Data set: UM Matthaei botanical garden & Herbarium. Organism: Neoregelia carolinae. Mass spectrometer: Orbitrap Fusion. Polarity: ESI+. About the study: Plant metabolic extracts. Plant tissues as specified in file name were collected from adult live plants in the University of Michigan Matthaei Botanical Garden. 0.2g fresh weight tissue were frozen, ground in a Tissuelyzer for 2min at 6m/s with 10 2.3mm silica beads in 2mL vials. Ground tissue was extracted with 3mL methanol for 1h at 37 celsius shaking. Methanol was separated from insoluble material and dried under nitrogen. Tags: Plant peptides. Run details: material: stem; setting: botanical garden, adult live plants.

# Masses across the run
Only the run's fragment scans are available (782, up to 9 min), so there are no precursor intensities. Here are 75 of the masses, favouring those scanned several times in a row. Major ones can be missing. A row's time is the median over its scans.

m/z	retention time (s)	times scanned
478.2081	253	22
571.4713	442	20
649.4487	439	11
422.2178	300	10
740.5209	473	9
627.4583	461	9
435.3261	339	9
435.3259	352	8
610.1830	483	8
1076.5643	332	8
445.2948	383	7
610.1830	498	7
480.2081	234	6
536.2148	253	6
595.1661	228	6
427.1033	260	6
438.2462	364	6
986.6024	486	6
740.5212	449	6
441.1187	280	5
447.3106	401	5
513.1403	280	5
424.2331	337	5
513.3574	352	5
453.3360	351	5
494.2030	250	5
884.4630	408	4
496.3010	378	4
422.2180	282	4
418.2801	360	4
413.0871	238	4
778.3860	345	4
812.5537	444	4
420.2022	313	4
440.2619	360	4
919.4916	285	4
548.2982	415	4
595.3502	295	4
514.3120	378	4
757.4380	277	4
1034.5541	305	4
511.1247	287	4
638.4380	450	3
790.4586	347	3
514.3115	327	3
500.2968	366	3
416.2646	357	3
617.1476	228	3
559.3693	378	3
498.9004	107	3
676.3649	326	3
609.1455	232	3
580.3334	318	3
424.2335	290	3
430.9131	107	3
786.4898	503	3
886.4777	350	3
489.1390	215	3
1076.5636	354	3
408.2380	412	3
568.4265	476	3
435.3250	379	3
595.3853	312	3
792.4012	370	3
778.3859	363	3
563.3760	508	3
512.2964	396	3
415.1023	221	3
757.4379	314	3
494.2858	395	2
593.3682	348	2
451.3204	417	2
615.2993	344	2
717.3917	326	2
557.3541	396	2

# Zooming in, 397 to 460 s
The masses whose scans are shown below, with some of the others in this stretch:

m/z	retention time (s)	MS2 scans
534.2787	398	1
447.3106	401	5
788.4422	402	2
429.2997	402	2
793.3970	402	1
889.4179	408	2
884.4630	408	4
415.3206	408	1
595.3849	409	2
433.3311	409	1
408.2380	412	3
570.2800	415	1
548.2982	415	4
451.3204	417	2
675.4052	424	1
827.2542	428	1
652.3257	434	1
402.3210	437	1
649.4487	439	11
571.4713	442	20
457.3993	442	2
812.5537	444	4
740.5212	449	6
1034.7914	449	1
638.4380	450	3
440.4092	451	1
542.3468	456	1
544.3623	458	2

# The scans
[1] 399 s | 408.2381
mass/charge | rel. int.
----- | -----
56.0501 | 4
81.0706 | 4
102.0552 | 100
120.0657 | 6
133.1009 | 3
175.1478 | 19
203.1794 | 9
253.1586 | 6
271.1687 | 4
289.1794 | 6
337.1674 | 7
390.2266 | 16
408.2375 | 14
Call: C22H34NO6+; most likely C22H33NO6 as [M+H]+. No structure assigned.
Peak formulas, by exact mass: 102.0552 = C4H8NO2+; 120.0657 = C4H10NO3+; 175.1478 = C13H19+; 203.1794 = C15H23+; 271.1687 = C18H23O2+; 289.1794 = C18H25O3+; 390.2266 = C22H32NO5+; 408.2375 = C22H34NO6+ precursor

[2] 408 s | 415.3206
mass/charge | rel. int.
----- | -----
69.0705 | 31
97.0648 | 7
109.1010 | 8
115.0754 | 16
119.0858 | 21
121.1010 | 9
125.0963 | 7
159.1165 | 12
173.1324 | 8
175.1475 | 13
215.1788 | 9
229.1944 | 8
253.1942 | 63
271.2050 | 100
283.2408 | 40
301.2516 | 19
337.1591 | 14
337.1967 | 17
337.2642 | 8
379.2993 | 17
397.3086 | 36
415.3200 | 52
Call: Composition C27H43O3+; not identified further.
Chance of each structure for C27H42O3 [M+H]+: Smilagenone, CC1CCC2(OC1)OC1CC3C4CCC5CC(=O)CCC5(C)C4CCC3(C)C1C2C, p=0.21; CC1CCC2(OC1)OC1C(=O)C3C4CCC5CCCCC5(C)C4CCC3(C)C1C2C, p=0.04; not listed, p=0.75
Peak formulas, by exact mass: 69.0705 = C5H9+; 97.0648 = C6H9O+; 109.1010 = C8H13+; 115.0754 = C6H11O2+; 119.0858 = C9H11+; 121.1010 = C9H13+; 125.0963 = C8H13O+; 159.1165 = C12H15+; 173.1324 = C13H17+; 175.1475 = C13H19+; 215.1788 = C16H23+; 229.1944 = C17H25+; 253.1942 = C19H25+; 271.2050 = C19H27O+; 301.2516 = C21H33O+; 379.2993 = C27H39O+; 397.3086 = C27H41O2+; 415.3200 = C27H43O3+ precursor

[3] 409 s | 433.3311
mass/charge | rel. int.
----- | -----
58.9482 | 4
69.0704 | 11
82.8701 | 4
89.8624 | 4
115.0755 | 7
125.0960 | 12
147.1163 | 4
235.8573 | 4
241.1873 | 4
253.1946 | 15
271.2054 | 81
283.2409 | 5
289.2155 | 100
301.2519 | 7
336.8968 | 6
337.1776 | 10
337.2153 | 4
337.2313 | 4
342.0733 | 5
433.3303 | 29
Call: C27H45O4+; most likely C27H44O4 as [M+H]+. No structure assigned. Class: Prenol lipids.
Peak formulas, by exact mass: 69.0704 = C5H9+; 115.0755 = C6H11O2+; 125.0960 = C8H13O+; 147.1163 = C11H15+; 271.2054 = C19H27O+; 283.2409 = C21H31+; 289.2155 = C19H29O2+; 301.2519 = C21H33O+; 433.3303 = C27H45O4+ precursor

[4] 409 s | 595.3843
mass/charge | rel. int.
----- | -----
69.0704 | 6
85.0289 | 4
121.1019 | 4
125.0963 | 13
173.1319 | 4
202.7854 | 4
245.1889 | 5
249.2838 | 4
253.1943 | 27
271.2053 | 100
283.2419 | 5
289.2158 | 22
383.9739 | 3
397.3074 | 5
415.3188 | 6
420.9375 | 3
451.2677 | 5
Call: C33H55O9+; most likely C33H54O9 as [M+H]+. No structure assigned. Class: Steroids and steroid derivatives.
Peak formulas, by exact mass: 69.0704 = C5H9+; 85.0289 = C4H5O2+; 125.0963 = C8H13O+; 245.1889 = C17H25O+; 253.1943 = C19H25+; 271.2053 = C19H27O+; 283.2419 = C21H31+; 289.2158 = C19H29O2+; 451.2677 = C25H39O7+

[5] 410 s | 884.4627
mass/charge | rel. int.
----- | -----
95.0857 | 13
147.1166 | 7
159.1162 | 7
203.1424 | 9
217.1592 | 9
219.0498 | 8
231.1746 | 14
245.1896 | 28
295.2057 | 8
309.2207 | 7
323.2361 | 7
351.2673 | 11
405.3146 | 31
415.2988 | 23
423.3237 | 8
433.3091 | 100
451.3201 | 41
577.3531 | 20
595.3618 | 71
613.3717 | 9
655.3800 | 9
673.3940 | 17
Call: C44H70NO17+; most likely C44H66O17 as [M+NH4]+. No structure assigned.
Peak formulas, by exact mass: 95.0857 = C7H11+; 147.1166 = C11H15+; 159.1162 = C12H15+; 203.1424 = C14H19O+; 217.1592 = C15H21O+; 219.0498 = C8H11O7+; 231.1746 = C16H23O+; 245.1896 = C17H25O+; 295.2057 = C21H27O+; 309.2207 = C22H29O+; 323.2361 = C23H31O+; 351.2673 = C25H35O+; 405.3146 = C29H41O+; 415.2988 = C30H39O+; 433.3091 = C30H41O2+; 451.3201 = C30H43O3+; 595.3618 = C36H51O7+; 613.3717 = C36H53O8+; 673.3940 = C38H57O10+

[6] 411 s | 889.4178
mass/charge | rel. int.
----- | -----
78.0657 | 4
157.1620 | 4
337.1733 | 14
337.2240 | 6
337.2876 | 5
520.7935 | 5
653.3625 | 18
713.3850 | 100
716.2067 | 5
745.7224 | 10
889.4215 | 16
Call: Elutes with scan 5, and together they fit one molecule, C44H66O17, as [M+NH4]+ there and [M+Na]+ here. That would make the ion C44H66NaO17+.
Peak formulas, by exact mass: 337.2240 = C16H33O7+; 653.3625 = C27H57O17+; 713.3850 = C38H58NaO11+; 889.4215 = C44H66NaO17+ precursor

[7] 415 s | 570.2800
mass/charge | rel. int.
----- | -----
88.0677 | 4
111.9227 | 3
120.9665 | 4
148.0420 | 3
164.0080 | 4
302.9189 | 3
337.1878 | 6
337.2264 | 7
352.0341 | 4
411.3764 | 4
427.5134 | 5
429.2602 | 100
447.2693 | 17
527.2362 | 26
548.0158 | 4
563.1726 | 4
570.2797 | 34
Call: C26H46NNaO9P+; most likely C26H46NO9P as [M+Na]+. No structure assigned.
Chance of each structure for C26H46NO9P [M+Na]+: AKML D, CC1CCCC=CCCCCCCCCC(O)C(O)C2OC2C(OP(=O)(O)OCCN)CC=CC(=O)O1, p=0.34; not listed, p=0.66
Peak formulas, by exact mass: 164.0080 = C2H8NNaO4P+; 429.2602 = C24H38NaO5+; 527.2362 = C24H41NaO9P+; 570.2797 = C26H46NNaO9P+ precursor

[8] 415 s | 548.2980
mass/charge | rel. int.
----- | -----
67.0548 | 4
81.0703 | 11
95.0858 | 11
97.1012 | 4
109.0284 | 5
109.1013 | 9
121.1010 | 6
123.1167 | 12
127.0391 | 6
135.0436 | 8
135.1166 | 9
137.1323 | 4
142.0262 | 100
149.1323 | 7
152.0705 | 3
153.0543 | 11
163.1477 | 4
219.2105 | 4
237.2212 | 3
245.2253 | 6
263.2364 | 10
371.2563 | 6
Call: Elutes with scan 7, and the two masses fit one molecule, C26H46NO9P, as [M+Na]+ there and [M+H]+ here. Tentatively AKML D, CC1CCCC=CCCCCCCCCC(O)C(O)C2OC2C(OP(=O)(O)OCCN)CC=CC(=O)O1 (C26H46NO9P, [M+H]+).
Chance of each structure for C26H46NO9P [M+H]+: AKML D, CC1CCCC=CCCCCCCCCC(O)C(O)C2OC2C(OP(=O)(O)OCCN)CC=CC(=O)O1, p=0.67; not listed, p=0.33
Peak formulas, by exact mass: 67.0548 = C5H7+; 81.0703 = C6H9+; 95.0858 = C7H11+; 109.0284 = C6H5O2+; 109.1013 = C8H13+; 121.1010 = C9H13+; 123.1167 = C9H15+; 127.0391 = C6H7O3+; 135.0436 = C8H7O2+; 135.1166 = C10H15+; 137.1323 = C10H17+; 142.0262 = C2H9NO4P+; 149.1323 = C11H17+; 153.0543 = C8H9O3+; 245.2253 = C18H29+; 263.2364 = C18H31O+; 371.2563 = C17H40O6P+

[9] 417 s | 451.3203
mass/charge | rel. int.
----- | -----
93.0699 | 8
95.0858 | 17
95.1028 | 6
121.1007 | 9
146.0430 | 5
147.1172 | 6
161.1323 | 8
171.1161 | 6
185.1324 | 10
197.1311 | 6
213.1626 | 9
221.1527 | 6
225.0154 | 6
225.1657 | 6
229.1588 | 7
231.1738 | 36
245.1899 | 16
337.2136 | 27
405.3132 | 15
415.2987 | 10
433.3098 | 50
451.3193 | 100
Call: Tentative composition C30H43O3+.
Peak formulas, by exact mass: 93.0699 = C7H9+; 95.0858 = C7H11+; 121.1007 = C9H13+; 147.1172 = C11H15+; 161.1323 = C12H17+; 171.1161 = C13H15+; 185.1324 = C14H17+; 221.1527 = C14H21O2+; 229.1588 = C16H21O+; 231.1738 = C16H23O+; 245.1899 = C17H25O+; 415.2987 = C30H39O+; 433.3098 = C30H41O2+; 451.3193 = C30H43O3+ precursor

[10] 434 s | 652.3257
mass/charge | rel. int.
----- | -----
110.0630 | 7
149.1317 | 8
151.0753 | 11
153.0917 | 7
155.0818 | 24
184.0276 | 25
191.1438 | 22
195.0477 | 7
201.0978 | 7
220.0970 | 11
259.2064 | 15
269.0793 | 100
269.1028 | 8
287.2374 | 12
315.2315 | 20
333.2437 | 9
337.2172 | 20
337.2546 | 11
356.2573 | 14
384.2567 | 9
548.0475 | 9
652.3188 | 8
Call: By mass alone: 155.0818 C7H11N2O2+, 153.0917 C9H13O2+. No formula scored well. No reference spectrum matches.

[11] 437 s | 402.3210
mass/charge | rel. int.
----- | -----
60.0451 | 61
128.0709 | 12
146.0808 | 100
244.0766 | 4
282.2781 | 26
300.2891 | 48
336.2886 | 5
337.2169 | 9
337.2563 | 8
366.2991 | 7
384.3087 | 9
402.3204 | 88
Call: Tentative composition C22H44NO5+.
Peak formulas, by exact mass: 60.0451 = C2H6NO+; 128.0709 = C6H10NO2+; 146.0808 = C6H12NO3+; 282.2781 = C18H36NO+; 300.2891 = C18H38NO2+; 336.2886 = C21H38NO2+; 366.2991 = C22H40NO3+; 402.3204 = C22H44NO5+ precursor

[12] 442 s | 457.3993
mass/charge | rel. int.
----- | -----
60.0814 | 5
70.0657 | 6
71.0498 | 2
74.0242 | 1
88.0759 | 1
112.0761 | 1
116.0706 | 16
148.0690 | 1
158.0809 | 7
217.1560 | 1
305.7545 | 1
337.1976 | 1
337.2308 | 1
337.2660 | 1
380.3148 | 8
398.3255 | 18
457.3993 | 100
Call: Precursor loses C3H9N to 398.3255. Ranked ion formulas (unconfirmed): C26H53N2O4+, score 0.73. The first would be C26H52N2O4 as [M+H]+. Assuming C26H53N2O4+: assigned ions: 398.3255 C23H44NO4+, 380.3148 C23H42NO3+, 217.1560 C10H21N2O3+, 158.0809 C7H12NO3+, 116.0706 C5H10NO2+, 112.0761 C6H10NO+, 71.0498 C4H7O+, 70.0657 C4H8N+, 60.0814 C3H10N+. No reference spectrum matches.

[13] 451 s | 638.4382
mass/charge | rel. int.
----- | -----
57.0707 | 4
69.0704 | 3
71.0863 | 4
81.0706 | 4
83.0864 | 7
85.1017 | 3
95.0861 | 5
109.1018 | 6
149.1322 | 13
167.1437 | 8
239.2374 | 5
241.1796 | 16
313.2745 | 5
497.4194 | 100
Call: Composition C32H65NO9P+; not identified further. Class: Glycerophospholipids.
Peak formulas, by exact mass: 57.0707 = C4H9+; 71.0863 = C5H11+; 81.0706 = C6H9+; 83.0864 = C6H11+; 95.0861 = C7H11+; 109.1018 = C8H13+; 149.1322 = C11H17+; 167.1437 = C11H19O+; 239.2374 = C16H31O+; 241.1796 = C14H25O3+; 313.2745 = C19H37O3+; 497.4194 = C30H57O5+

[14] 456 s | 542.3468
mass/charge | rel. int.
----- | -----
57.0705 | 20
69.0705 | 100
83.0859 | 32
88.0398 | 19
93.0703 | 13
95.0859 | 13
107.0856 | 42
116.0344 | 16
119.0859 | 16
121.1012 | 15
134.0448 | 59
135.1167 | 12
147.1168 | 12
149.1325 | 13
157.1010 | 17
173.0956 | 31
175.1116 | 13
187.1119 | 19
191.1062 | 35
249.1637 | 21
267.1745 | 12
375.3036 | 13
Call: Ranked ion formulas (unconfirmed): C32H48NO6+, score 0.74. Assuming C32H48NO6+: peaks explained: 375.3036 C28H39+, 267.1745 C19H23O+, 249.1637 C19H21+, 191.1062 C12H15O2+, 187.1119 C13H15O+, 175.1116 C12H15O+, 173.0956 C12H13O+, 157.1010 C12H13+, 149.1325 C11H17+, 147.1168 C11H15+, 135.1167 C10H15+, 134.0448 C4H8NO4+, 121.1012 C9H13+, 119.0859 C9H11+, 116.0344 C4H6NO3+, 107.0856 C8H11+, 95.0859 C7H11+, 93.0703 C7H9+, 88.0398 C3H6NO2+, 83.0859 C6H11+, 69.0705 C5H9+, 57.0705 C4H9+. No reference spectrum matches.

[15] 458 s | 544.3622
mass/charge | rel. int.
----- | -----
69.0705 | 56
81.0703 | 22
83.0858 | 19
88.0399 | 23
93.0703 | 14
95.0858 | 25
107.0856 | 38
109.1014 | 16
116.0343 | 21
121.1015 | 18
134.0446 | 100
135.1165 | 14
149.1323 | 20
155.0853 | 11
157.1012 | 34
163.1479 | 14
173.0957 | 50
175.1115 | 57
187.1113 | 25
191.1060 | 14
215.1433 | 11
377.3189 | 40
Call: C32H50NO6+; most likely C32H49NO6 as [M+H]+. No structure assigned.
Peak formulas, by exact mass: 69.0705 = C5H9+; 81.0703 = C6H9+; 83.0858 = C6H11+; 88.0399 = C3H6NO2+; 93.0703 = C7H9+; 95.0858 = C7H11+; 107.0856 = C8H11+; 109.1014 = C8H13+; 116.0343 = C4H6NO3+; 121.1015 = C9H13+; 134.0446 = C4H8NO4+; 135.1165 = C10H15+; 149.1323 = C11H17+; 155.0853 = C12H11+; 157.1012 = C12H13+; 163.1479 = C12H19+; 173.0957 = C12H13O+; 175.1115 = C12H15O+; 187.1113 = C13H15O+; 191.1060 = C12H15O2+; 215.1433 = C15H19O+; 377.3189 = C28H41+

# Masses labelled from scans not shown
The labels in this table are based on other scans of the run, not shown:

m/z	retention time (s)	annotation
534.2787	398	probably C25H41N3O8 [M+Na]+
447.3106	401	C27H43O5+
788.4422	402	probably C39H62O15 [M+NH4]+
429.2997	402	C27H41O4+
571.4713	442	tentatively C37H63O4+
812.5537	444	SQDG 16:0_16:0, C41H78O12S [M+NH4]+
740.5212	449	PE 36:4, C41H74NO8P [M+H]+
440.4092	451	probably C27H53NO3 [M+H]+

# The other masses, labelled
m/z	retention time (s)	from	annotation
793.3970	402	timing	probably [M+Na]+ of the molecule that gives 788.4422 (C39H62O15)
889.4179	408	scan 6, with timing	probably [M+Na]+ of the molecule that gives 884.4630 (C44H66O17)
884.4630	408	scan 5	probably C44H66O17 [M+NH4]+
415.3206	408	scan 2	C27H43O3+
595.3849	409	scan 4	probably C33H54O9 [M+H]+
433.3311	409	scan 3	probably C27H44O4 [M+H]+
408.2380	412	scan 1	probably C22H33NO6 [M+H]+
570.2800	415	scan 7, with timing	probably [M+Na]+ of the molecule that gives 548.2982 (tentatively AKML D)
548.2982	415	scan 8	tentatively AKML D, C26H46NO9P [M+H]+
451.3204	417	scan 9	tentatively C30H43O3+
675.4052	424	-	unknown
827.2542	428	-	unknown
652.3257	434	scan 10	unknown
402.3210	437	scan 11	tentatively C22H44NO5+
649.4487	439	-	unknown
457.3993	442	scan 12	unknown
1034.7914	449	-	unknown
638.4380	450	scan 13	C32H65NO9P+
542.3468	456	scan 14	unknown
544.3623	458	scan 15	probably C32H49NO6 [M+H]+

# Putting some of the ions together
- At 402 s, 2 masses probably come from one molecule, C39H62O15: 788.4422 [M+NH4]+ and 793.3970 [M+Na]+.
- At 408 s, 2 masses probably come from one molecule, C44H66O17: 884.4630 [M+NH4]+ and 889.4179 [M+Na]+.
- At 415 s, 2 masses probably come from one molecule, tentatively AKML D (C26H46NO9P): 548.2982 [M+H]+ and 570.2800 [M+Na]+.